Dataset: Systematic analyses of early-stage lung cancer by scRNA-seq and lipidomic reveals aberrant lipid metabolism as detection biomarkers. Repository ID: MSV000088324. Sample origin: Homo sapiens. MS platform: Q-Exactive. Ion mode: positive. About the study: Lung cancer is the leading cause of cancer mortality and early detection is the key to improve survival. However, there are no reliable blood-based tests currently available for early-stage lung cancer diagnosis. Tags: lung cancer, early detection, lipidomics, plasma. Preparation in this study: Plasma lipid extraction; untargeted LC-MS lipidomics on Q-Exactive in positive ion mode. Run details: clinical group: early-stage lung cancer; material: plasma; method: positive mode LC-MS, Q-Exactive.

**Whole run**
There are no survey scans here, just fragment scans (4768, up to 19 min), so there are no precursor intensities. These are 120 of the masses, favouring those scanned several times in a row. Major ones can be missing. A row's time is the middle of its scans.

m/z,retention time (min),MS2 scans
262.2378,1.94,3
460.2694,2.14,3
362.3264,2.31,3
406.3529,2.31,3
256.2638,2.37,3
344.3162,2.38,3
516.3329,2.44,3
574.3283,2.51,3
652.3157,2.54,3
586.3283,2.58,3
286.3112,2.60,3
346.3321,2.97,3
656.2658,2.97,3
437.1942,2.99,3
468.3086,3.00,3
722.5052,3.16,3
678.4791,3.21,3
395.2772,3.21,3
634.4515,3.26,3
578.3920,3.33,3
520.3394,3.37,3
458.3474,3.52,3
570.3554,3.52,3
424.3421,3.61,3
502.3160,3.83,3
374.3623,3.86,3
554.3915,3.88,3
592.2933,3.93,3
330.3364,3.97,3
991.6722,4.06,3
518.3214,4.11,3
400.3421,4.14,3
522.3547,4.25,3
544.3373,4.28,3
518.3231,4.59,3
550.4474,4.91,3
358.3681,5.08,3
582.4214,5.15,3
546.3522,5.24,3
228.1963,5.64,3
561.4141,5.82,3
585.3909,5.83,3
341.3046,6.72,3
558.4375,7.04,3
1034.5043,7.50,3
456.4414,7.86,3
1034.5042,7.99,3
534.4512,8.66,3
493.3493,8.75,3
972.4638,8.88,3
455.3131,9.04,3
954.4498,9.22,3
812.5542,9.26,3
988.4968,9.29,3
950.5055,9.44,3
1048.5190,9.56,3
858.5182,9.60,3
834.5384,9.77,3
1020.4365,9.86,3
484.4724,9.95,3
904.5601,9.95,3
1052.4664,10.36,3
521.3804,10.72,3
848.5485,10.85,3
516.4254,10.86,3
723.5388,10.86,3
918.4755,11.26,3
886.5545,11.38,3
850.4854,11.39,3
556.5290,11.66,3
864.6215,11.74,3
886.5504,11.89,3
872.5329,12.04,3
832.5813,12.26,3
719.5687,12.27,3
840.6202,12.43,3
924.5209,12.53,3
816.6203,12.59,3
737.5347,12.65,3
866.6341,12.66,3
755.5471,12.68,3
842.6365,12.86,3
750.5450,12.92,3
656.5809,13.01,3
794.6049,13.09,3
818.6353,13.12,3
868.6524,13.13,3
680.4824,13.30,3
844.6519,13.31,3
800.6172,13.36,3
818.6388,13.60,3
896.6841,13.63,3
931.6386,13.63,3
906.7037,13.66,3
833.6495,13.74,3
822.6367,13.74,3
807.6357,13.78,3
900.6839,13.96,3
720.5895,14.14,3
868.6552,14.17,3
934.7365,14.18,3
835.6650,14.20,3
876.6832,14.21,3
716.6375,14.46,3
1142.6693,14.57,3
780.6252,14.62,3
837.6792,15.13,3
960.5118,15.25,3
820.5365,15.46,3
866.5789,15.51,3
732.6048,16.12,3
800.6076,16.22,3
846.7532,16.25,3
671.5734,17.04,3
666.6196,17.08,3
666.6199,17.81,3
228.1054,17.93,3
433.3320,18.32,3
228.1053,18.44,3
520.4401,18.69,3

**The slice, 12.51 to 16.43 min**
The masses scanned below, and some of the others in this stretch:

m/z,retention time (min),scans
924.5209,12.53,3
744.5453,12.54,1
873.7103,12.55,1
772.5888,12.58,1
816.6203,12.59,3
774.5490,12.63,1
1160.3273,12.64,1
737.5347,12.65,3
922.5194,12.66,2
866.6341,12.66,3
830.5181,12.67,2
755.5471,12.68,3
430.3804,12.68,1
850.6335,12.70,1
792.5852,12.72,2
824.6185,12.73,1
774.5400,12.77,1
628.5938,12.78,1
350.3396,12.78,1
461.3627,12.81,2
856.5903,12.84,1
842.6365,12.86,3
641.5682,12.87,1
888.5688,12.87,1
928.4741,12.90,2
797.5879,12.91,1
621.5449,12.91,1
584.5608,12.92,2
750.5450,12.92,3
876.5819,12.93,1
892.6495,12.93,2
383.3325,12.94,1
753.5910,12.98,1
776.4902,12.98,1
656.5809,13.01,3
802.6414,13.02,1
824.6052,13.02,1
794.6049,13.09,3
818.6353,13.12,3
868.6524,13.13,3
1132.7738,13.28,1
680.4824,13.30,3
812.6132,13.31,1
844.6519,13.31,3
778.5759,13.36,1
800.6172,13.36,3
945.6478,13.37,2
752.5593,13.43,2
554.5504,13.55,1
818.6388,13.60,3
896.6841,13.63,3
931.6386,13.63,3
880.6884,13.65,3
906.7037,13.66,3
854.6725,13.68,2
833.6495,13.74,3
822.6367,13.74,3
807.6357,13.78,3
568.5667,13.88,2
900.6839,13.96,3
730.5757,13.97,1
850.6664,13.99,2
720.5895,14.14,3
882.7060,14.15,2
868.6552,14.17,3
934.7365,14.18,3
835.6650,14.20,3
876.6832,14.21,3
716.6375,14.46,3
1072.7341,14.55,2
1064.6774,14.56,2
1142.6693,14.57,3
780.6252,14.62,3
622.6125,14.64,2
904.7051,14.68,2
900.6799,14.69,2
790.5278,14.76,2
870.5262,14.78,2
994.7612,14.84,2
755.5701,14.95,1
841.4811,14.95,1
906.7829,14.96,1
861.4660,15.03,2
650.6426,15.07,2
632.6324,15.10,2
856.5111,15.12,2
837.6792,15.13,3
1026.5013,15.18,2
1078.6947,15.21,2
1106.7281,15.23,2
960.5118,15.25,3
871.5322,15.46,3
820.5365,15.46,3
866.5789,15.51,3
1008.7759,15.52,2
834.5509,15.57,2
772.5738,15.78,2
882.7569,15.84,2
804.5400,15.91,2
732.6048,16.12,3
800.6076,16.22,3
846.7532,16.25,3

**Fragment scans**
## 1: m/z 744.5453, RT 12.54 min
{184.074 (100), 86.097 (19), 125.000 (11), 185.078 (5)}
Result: Best ion formula, uncertain: C41H77NO8P+. The selected precursor is its M+2 isotope peak. Estimated probability 0.60.

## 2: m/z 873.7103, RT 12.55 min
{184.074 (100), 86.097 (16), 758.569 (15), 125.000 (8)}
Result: C49H98N2O8P+; most likely C49H94NO8P as [M+NH4]+. No structure assigned. Estimated probability 0.73.
Annotated peaks: 86.097 = C5H12N+; 125.000 = C2H6O4P+; 184.074 = C5H15NO4P+; 758.569 = C42H81NO8P+

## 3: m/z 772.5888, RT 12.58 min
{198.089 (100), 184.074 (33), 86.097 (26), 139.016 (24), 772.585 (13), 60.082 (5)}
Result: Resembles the [M+H]+ spectrum of PC 34:2 (m/z 758.5694); the precursor differs by +CH2. Formula C43H82NO8P, [M+H]+. Probably one more CH2 (methylated form or homolog); the site is not known. Treat the relationship as a lead only.
Annotated peaks: 86.097 = C5H12N+; 139.016 = C3H8O4P+; 184.074 = C5H15NO4P+; 198.089 = C6H17NO4P+; 772.585 = precursor

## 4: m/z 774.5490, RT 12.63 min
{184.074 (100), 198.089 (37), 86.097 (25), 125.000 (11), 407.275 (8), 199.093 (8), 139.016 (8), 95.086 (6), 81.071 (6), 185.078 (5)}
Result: Best ion formula, uncertain: C45H77NO7P+. This scan alone may not settle the call. Estimated probability 0.71.
Annotated peaks: 81.071 = C6H9+; 86.097 = C5H12N+; 95.086 = C7H11+; 125.000 = C2H6O4P+; 139.016 = C3H8O4P+; 184.074 = C5H15NO4P+; 198.089 = C6H17NO4P+

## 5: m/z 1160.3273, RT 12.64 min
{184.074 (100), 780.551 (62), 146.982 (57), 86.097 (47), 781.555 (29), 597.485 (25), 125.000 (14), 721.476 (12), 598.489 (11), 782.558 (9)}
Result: By mass alone: 86.097 C5H12N+. No formula scored well. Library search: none.

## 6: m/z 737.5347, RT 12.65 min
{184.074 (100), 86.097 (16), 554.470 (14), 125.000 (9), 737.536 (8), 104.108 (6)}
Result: By mass alone: 104.108 C5H14NO+, 86.097 C5H12N+. No formula scored well. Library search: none.

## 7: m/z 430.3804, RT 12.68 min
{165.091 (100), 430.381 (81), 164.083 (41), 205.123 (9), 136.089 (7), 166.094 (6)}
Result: Tentative formulas, best first: C25H53NO2P+ 0.36; C27H48N3O+ 0.10. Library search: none.

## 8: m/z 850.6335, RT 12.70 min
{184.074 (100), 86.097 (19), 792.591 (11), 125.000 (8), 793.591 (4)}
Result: Best ion formula, uncertain: C49H89NO8P+. This scan alone may not settle the call. Estimated probability 0.77.
Annotated peaks: 86.097 = C5H12N+; 125.000 = C2H6O4P+; 184.074 = C5H15NO4P+; 792.591 = C46H83NO7P+

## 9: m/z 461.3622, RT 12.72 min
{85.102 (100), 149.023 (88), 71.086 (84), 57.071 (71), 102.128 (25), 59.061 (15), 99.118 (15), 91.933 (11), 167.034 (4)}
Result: Tentatively CC(C)CCCCCCCCOC(=O)c1ccccc1C(=O)OCCCCCCCC(C)C or a related isomer (C29H48O4, [M+H]+). Estimated probability 0.51. Likely class: Benzene and substituted derivatives.
Annotated peaks: 57.071 = C4H9+; 71.086 = C5H11+; 85.102 = C6H13+; 99.118 = C7H15+; 149.023 = C8H5O3+; 167.034 = C8H7O4+
Structure candidates for C29H48O4 [M+H]+, most likely first: CC(C)CCCCCCCCOC(=O)c1ccccc1C(=O)OCCCCCCCC(C)C, p=0.11; 1-O-decyl 2-O-undecyl benzene-1,2-dicarboxylate, CCCCCCCCCCCOC(=O)c1ccccc1C(=O)OCCCCCCCCCC, p=0.08; CC(C)CCCCCCCCCCOC(=O)c1ccccc1C(=O)OCCCCCC(C)C, p=0.05; 1-O-decyl 2-O-(9-methyldecyl) benzene-1,2-dicarboxylate, CCCCCCCCCCOC(=O)c1ccccc1C(=O)OCCCCCCCCC(C)C, p=0.04; 2-O-(8-methylnonyl) 1-O-undecyl benzene-1,2-dicarboxylate, CCCCCCCCCCCOC(=O)c1ccccc1C(=O)OCCCCCCCC(C)C, p=0.03; none of these, p=0.69

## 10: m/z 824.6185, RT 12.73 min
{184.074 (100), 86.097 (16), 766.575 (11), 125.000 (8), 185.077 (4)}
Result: Ion formula C47H87NO8P+; adduct and structure open. Estimated probability 0.95. Likely class: Glycerophospholipids. This scan alone may not settle the call.
Annotated peaks: 86.097 = C5H12N+; 125.000 = C2H6O4P+; 184.074 = C5H15NO4P+; 766.575 = C44H81NO7P+

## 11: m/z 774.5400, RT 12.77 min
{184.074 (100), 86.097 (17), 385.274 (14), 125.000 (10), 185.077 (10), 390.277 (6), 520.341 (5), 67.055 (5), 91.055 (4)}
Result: Best ion formula, uncertain: C45H77NO7P+. This scan alone may not settle the call. Estimated probability 0.70.
Annotated peaks: 67.055 = C5H7+; 86.097 = C5H12N+; 91.055 = C7H7+; 125.000 = C2H6O4P+; 184.074 = C5H15NO4P+; 390.277 = C20H41NO4P+; 520.341 = C26H51NO7P+

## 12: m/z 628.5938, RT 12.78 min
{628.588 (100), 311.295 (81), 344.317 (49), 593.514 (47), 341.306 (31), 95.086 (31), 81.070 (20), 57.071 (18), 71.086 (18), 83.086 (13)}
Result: By mass alone: 95.086 C7H11+, 83.086 C6H11+, 81.070 C6H9+, 71.086 C5H11+, 57.071 C4H9+. No formula scored well. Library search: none.

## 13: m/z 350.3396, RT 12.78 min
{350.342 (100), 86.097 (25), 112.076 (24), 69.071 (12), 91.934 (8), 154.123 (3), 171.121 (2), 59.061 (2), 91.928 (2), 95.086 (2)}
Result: C23H44NO+; most likely C23H43NO as [M+H]+. No structure assigned. Estimated probability 0.81. Likely class: Piperidines.
Annotated peaks: 69.071 = C5H9+; 86.097 = C5H12N+; 95.086 = C7H11+; 112.076 = C6H10NO+; 154.123 = C9H16NO+; 350.342 = precursor

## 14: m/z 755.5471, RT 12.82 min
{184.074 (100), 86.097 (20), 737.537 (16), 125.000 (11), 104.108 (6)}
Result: Neutral losses: H2O to 737.537. By mass alone: 104.108 C5H14NO+, 86.097 C5H12N+. No formula scored well. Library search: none.

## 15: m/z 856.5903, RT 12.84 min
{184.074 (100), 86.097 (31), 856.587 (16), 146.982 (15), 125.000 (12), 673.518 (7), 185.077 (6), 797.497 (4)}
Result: Best ion formula, uncertain: C48H84NNaO8P+. This scan alone may not settle the call. Estimated probability 0.76.
Annotated peaks: 86.097 = C5H12N+; 146.982 = C2H5NaO4P+; 856.587 = precursor

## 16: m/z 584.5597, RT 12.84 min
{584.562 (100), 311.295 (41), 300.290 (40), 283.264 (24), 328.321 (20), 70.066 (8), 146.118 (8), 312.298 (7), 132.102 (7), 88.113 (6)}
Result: C36H74NO4+; most likely C36H73NO4 as [M+H]+. No structure assigned. Estimated probability 0.80. Likely class: Fatty Acyls.
Annotated peaks: 70.066 = C4H8N+; 88.113 = C5H14N+; 132.102 = C6H14NO2+; 146.118 = C7H16NO2+; 283.264 = C18H35O2+; 300.290 = C18H38NO2+; 311.295 = C20H39O2+; 328.321 = C20H42NO2+; 584.562 = precursor

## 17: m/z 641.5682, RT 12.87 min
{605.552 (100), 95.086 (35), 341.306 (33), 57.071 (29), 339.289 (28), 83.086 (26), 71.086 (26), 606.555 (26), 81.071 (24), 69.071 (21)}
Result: Best ion formula, uncertain: C39H77O6+.
Annotated peaks: 57.071 = C4H9+; 69.071 = C5H9+; 71.086 = C5H11+; 81.071 = C6H9+; 83.086 = C6H11+; 95.086 = C7H11+; 339.289 = C21H39O3+; 341.306 = C21H41O3+; 605.552 = C39H73O4+

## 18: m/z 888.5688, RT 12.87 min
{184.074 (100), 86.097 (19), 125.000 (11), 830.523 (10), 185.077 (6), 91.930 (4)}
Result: Best ion formula, uncertain: C50H83NO10P+. This scan alone may not settle the call. Estimated probability 0.51.
Annotated peaks: 86.097 = C5H12N+; 125.000 = C2H6O4P+; 184.074 = C5H15NO4P+

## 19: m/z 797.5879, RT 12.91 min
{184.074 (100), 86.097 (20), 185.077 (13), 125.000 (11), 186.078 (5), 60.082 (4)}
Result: Best ion formula, uncertain: C45H83NO8P+.

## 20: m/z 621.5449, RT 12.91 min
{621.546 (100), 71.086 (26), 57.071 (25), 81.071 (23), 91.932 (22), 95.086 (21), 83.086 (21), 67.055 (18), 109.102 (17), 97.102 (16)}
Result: Best ion formula, uncertain: C39H73O5+.
Annotated peaks: 57.071 = C4H9+; 67.055 = C5H7+; 71.086 = C5H11+; 81.071 = C6H9+; 83.086 = C6H11+; 95.086 = C7H11+; 97.102 = C7H13+; 109.102 = C8H13+; 621.546 = precursor

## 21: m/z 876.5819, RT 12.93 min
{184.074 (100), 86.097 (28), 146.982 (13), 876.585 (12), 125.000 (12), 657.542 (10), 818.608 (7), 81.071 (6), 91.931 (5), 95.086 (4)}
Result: By mass alone: 86.097 C5H12N+, 81.071 C6H9+. No formula scored well. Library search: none.

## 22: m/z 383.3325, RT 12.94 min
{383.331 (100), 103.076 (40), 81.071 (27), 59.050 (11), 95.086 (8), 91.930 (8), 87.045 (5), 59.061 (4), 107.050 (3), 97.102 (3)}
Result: Best ion formula, uncertain: C27H43O+. The call may need more than this one scan.

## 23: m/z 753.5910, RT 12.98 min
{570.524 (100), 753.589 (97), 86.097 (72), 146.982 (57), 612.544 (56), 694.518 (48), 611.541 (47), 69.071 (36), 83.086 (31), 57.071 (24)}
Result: A weak lead: SM 36:1;O2, C41H83N2O6P, [M+Na]+. This scan alone may not settle the call. Estimated probability 0.68.
Annotated peaks: 57.071 = C4H9+; 69.071 = C5H9+; 83.086 = C6H11+; 86.097 = C5H12N+; 612.544 = C35H76NNaO3P+; 694.518 = C38H74NNaO6P+; 753.589 = precursor

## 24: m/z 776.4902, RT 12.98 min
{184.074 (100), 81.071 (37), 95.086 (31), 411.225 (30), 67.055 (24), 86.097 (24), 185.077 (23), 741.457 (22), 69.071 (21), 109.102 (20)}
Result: Neutral losses: H2O + NH3 to 741.457. By mass alone: 109.102 C8H13+, 95.086 C7H11+, 86.097 C5H12N+, 81.071 C6H9+, 69.071 C5H9+, 67.055 C5H7+. No formula scored well. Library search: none.

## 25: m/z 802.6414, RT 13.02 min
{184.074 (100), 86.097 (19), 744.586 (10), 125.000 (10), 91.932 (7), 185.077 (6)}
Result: A weak lead: SM 39:3;O3, C44H85N2O7P, [M+NH4]+. Estimated probability 0.61.
Annotated peaks: 86.097 = C5H12N+

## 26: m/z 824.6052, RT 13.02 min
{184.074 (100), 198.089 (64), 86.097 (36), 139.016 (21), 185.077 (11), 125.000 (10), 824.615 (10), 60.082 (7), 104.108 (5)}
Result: By mass alone: 104.108 C5H14NO+, 86.097 C5H12N+, 60.082 C3H10N+. No formula scored well. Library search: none.

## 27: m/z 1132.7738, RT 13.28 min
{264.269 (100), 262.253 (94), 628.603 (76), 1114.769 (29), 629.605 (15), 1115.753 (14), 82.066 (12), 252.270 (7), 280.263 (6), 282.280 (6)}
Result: C60H110NO18+; most likely C60H109NO18 as [M+H]+. No structure assigned. Estimated probability 0.98.
Annotated peaks: 82.066 = C5H8N+; 252.270 = C17H34N+; 262.253 = C18H32N+; 264.269 = C18H34N+; 280.263 = C18H34NO+; 282.280 = C18H36NO+; 628.603 = C42H78NO2+; 1114.769 = C60H108NO17+; 1115.753 = C60H107O18+
Structure candidates for C60H109NO18 [M+H]+, most likely first: CCCCCCCCC=CCCCCCCCCCCCCCC(=O)NC(COC1OC(CO)C(OC2OC(CO)C(OC3OC(CO)C(O)C(O)C3O)C(O)C2O)C(O)C1O)C(O)C=CCCC=CCCCCCCCCC (in silico), p=0.13; none of these, p=0.87

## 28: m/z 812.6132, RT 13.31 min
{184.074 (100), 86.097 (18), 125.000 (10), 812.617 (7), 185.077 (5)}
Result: phosphatidylcholine; PC 38:3; C46H86NO8P; [M+H]+.
Annotated peaks: 86.097 = C5H12N+; 125.000 = C2H6O4P+; 184.074 = C5H15NO4P+; 812.617 = precursor

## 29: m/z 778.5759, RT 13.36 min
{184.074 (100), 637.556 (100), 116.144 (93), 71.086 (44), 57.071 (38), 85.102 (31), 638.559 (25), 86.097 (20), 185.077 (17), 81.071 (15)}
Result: Level 4: C45H81NO7P+.
Annotated peaks: 57.071 = C4H9+; 71.086 = C5H11+; 81.071 = C6H9+; 85.102 = C6H13+; 86.097 = C5H12N+; 116.144 = C7H18N+; 184.074 = C5H15NO4P+

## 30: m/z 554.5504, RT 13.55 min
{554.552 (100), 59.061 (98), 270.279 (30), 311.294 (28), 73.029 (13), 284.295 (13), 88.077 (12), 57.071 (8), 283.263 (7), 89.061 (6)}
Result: By mass alone: 89.061 C4H9O2+, 88.077 C4H10NO+, 73.029 C3H5O2+, 59.061 C2H7N2+, 57.071 C4H9+. No formula scored well. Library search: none.

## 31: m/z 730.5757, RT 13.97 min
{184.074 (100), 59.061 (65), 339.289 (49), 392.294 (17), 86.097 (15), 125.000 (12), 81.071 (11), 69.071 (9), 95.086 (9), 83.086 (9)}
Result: Ion formula C41H81NO7P+; adduct and structure open. Estimated probability 0.95. Likely class: Glycerophospholipids.
Annotated peaks: 69.071 = C5H9+; 81.071 = C6H9+; 83.086 = C6H11+; 86.097 = C5H12N+; 95.086 = C7H11+; 125.000 = C2H6O4P+; 184.074 = C5H15NO4P+; 339.289 = C21H39O3+

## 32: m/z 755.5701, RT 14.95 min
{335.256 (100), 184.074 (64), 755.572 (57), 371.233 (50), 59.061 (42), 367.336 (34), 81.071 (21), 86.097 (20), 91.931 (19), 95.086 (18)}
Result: By mass alone: 95.086 C7H11+, 86.097 C5H12N+, 81.071 C6H9+, 59.061 C2H7N2+. No formula scored well. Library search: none.

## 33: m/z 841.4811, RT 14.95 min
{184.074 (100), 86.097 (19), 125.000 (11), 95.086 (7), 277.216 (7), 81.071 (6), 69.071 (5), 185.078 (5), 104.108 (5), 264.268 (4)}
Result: By mass alone: 95.086 C7H11+, 86.097 C5H12N+, 81.071 C6H9+, 69.071 C5H9+. No formula scored well. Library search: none.

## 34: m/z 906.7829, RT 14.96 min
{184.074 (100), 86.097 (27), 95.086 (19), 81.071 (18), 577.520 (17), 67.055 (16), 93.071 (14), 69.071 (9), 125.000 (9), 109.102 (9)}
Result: By mass alone: 109.102 C8H13+, 95.086 C7H11+, 93.071 C7H9+, 86.097 C5H12N+, 81.071 C6H9+, 69.071 C5H9+, 67.055 C5H7+. No formula scored well. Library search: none.

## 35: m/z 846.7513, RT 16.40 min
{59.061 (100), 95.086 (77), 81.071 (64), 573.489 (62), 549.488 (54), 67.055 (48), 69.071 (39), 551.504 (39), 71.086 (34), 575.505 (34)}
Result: Ion formula C53H100NO6+; adduct and structure open. Estimated probability 1.00. Likely class: Glycerolipids.
Annotated peaks: 67.055 = C5H7+; 69.071 = C5H9+; 71.086 = C5H11+; 81.071 = C6H9+; 95.086 = C7H11+; 549.488 = C35H65O4+; 551.504 = C35H67O4+; 573.489 = C37H65O4+; 575.505 = C37H67O4+

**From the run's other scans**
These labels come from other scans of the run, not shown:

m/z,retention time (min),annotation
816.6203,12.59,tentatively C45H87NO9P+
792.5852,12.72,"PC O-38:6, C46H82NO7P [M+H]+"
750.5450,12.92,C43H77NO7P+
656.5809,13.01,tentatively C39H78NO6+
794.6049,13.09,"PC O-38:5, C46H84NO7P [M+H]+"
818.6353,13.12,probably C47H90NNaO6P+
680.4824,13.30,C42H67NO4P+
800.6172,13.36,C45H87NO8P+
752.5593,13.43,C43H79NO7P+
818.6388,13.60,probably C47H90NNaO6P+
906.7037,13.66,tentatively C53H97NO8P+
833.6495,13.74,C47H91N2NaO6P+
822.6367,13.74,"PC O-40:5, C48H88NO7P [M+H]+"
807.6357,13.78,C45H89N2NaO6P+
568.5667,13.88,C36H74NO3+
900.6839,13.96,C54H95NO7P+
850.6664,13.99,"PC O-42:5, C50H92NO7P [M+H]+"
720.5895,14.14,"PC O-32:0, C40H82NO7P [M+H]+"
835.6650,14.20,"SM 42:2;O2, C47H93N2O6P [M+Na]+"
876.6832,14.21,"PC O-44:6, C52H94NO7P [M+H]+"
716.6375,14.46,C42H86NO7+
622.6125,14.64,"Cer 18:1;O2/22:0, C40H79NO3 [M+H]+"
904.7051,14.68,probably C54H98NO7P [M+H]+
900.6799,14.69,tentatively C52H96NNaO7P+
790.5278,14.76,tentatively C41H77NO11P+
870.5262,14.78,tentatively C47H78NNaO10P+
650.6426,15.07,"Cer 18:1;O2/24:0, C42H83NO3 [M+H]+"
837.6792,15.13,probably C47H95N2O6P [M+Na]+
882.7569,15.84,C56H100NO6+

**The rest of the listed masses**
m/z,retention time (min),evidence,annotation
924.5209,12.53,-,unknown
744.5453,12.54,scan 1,perhaps an isotope peak of C41H77NO8P+
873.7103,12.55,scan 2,probably C49H94NO8P [M+NH4]+
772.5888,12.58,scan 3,probably C43H82NO8P [M+H]+
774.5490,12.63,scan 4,tentatively C45H77NO7P+
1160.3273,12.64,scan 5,unknown
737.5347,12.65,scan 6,unknown
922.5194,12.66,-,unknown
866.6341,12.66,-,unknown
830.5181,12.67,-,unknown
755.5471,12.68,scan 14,unknown
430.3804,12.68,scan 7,unknown
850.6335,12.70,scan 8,tentatively C49H89NO8P+
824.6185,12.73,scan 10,probably C47H87NO8P+
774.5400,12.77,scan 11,tentatively C45H77NO7P+
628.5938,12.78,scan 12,unknown
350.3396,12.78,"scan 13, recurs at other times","probably C23H43NO [M+H]+ (perhaps background, or a peak's tail)"
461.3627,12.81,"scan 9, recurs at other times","tentatively CC(C)CCCCCCCCOC(=O)c1ccccc1C(=O)OCCCCCCCC(C)C or an isomer, C29H48O4 [M+H]+, usually a lab contaminant (perhaps background, or a peak's tail)"
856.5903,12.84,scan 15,tentatively C48H84NNaO8P+
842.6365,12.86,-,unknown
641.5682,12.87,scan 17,tentatively C39H77O6+
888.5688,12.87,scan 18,tentatively C50H83NO10P+
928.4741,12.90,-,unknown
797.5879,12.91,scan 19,perhaps an isotope peak of C45H83NO8P+
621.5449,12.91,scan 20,tentatively C39H73O5+
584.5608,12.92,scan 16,probably C36H73NO4 [M+H]+
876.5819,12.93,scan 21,unknown
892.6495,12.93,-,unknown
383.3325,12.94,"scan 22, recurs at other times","tentatively C27H43O+ (perhaps background, or a peak's tail)"
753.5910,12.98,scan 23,"tentatively SM 36:1;O2, C41H83N2O6P [M+Na]+"
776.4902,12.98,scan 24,unknown
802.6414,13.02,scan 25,"tentatively SM 39:3;O3, C44H85N2O7P [M+NH4]+"
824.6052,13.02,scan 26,unknown
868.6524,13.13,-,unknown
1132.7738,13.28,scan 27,probably C60H109NO18 [M+H]+
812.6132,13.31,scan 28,"PC 38:3, C46H86NO8P [M+H]+"
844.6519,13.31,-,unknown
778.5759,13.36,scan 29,C45H81NO7P+
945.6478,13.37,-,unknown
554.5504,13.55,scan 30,unknown
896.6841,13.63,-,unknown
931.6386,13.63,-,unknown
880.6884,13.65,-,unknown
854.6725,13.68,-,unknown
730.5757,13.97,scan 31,C41H81NO7P+
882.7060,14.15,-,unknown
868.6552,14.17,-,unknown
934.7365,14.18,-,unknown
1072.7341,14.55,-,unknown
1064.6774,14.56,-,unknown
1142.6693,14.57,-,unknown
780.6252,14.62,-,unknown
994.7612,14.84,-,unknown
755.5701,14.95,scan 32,unknown
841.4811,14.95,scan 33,unknown
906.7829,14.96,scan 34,unknown
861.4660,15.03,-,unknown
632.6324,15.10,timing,probably [M+H-H2O]+ of the molecule that gives 650.6426 (Cer 18:1;O2/24:0)
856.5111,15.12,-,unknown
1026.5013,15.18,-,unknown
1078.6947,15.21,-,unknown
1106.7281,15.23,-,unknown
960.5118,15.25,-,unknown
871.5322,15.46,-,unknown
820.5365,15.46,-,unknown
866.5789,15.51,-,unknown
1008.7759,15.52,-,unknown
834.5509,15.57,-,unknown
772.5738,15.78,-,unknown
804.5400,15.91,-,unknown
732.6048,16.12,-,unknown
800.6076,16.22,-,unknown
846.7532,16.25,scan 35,C53H100NO6+

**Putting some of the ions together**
- At 15.07 min, 2 masses probably come from one molecule, Cer 18:1;O2/24:0 (C42H83NO3): 650.6426 [M+H]+ and 632.6324 [M+H-H2O]+.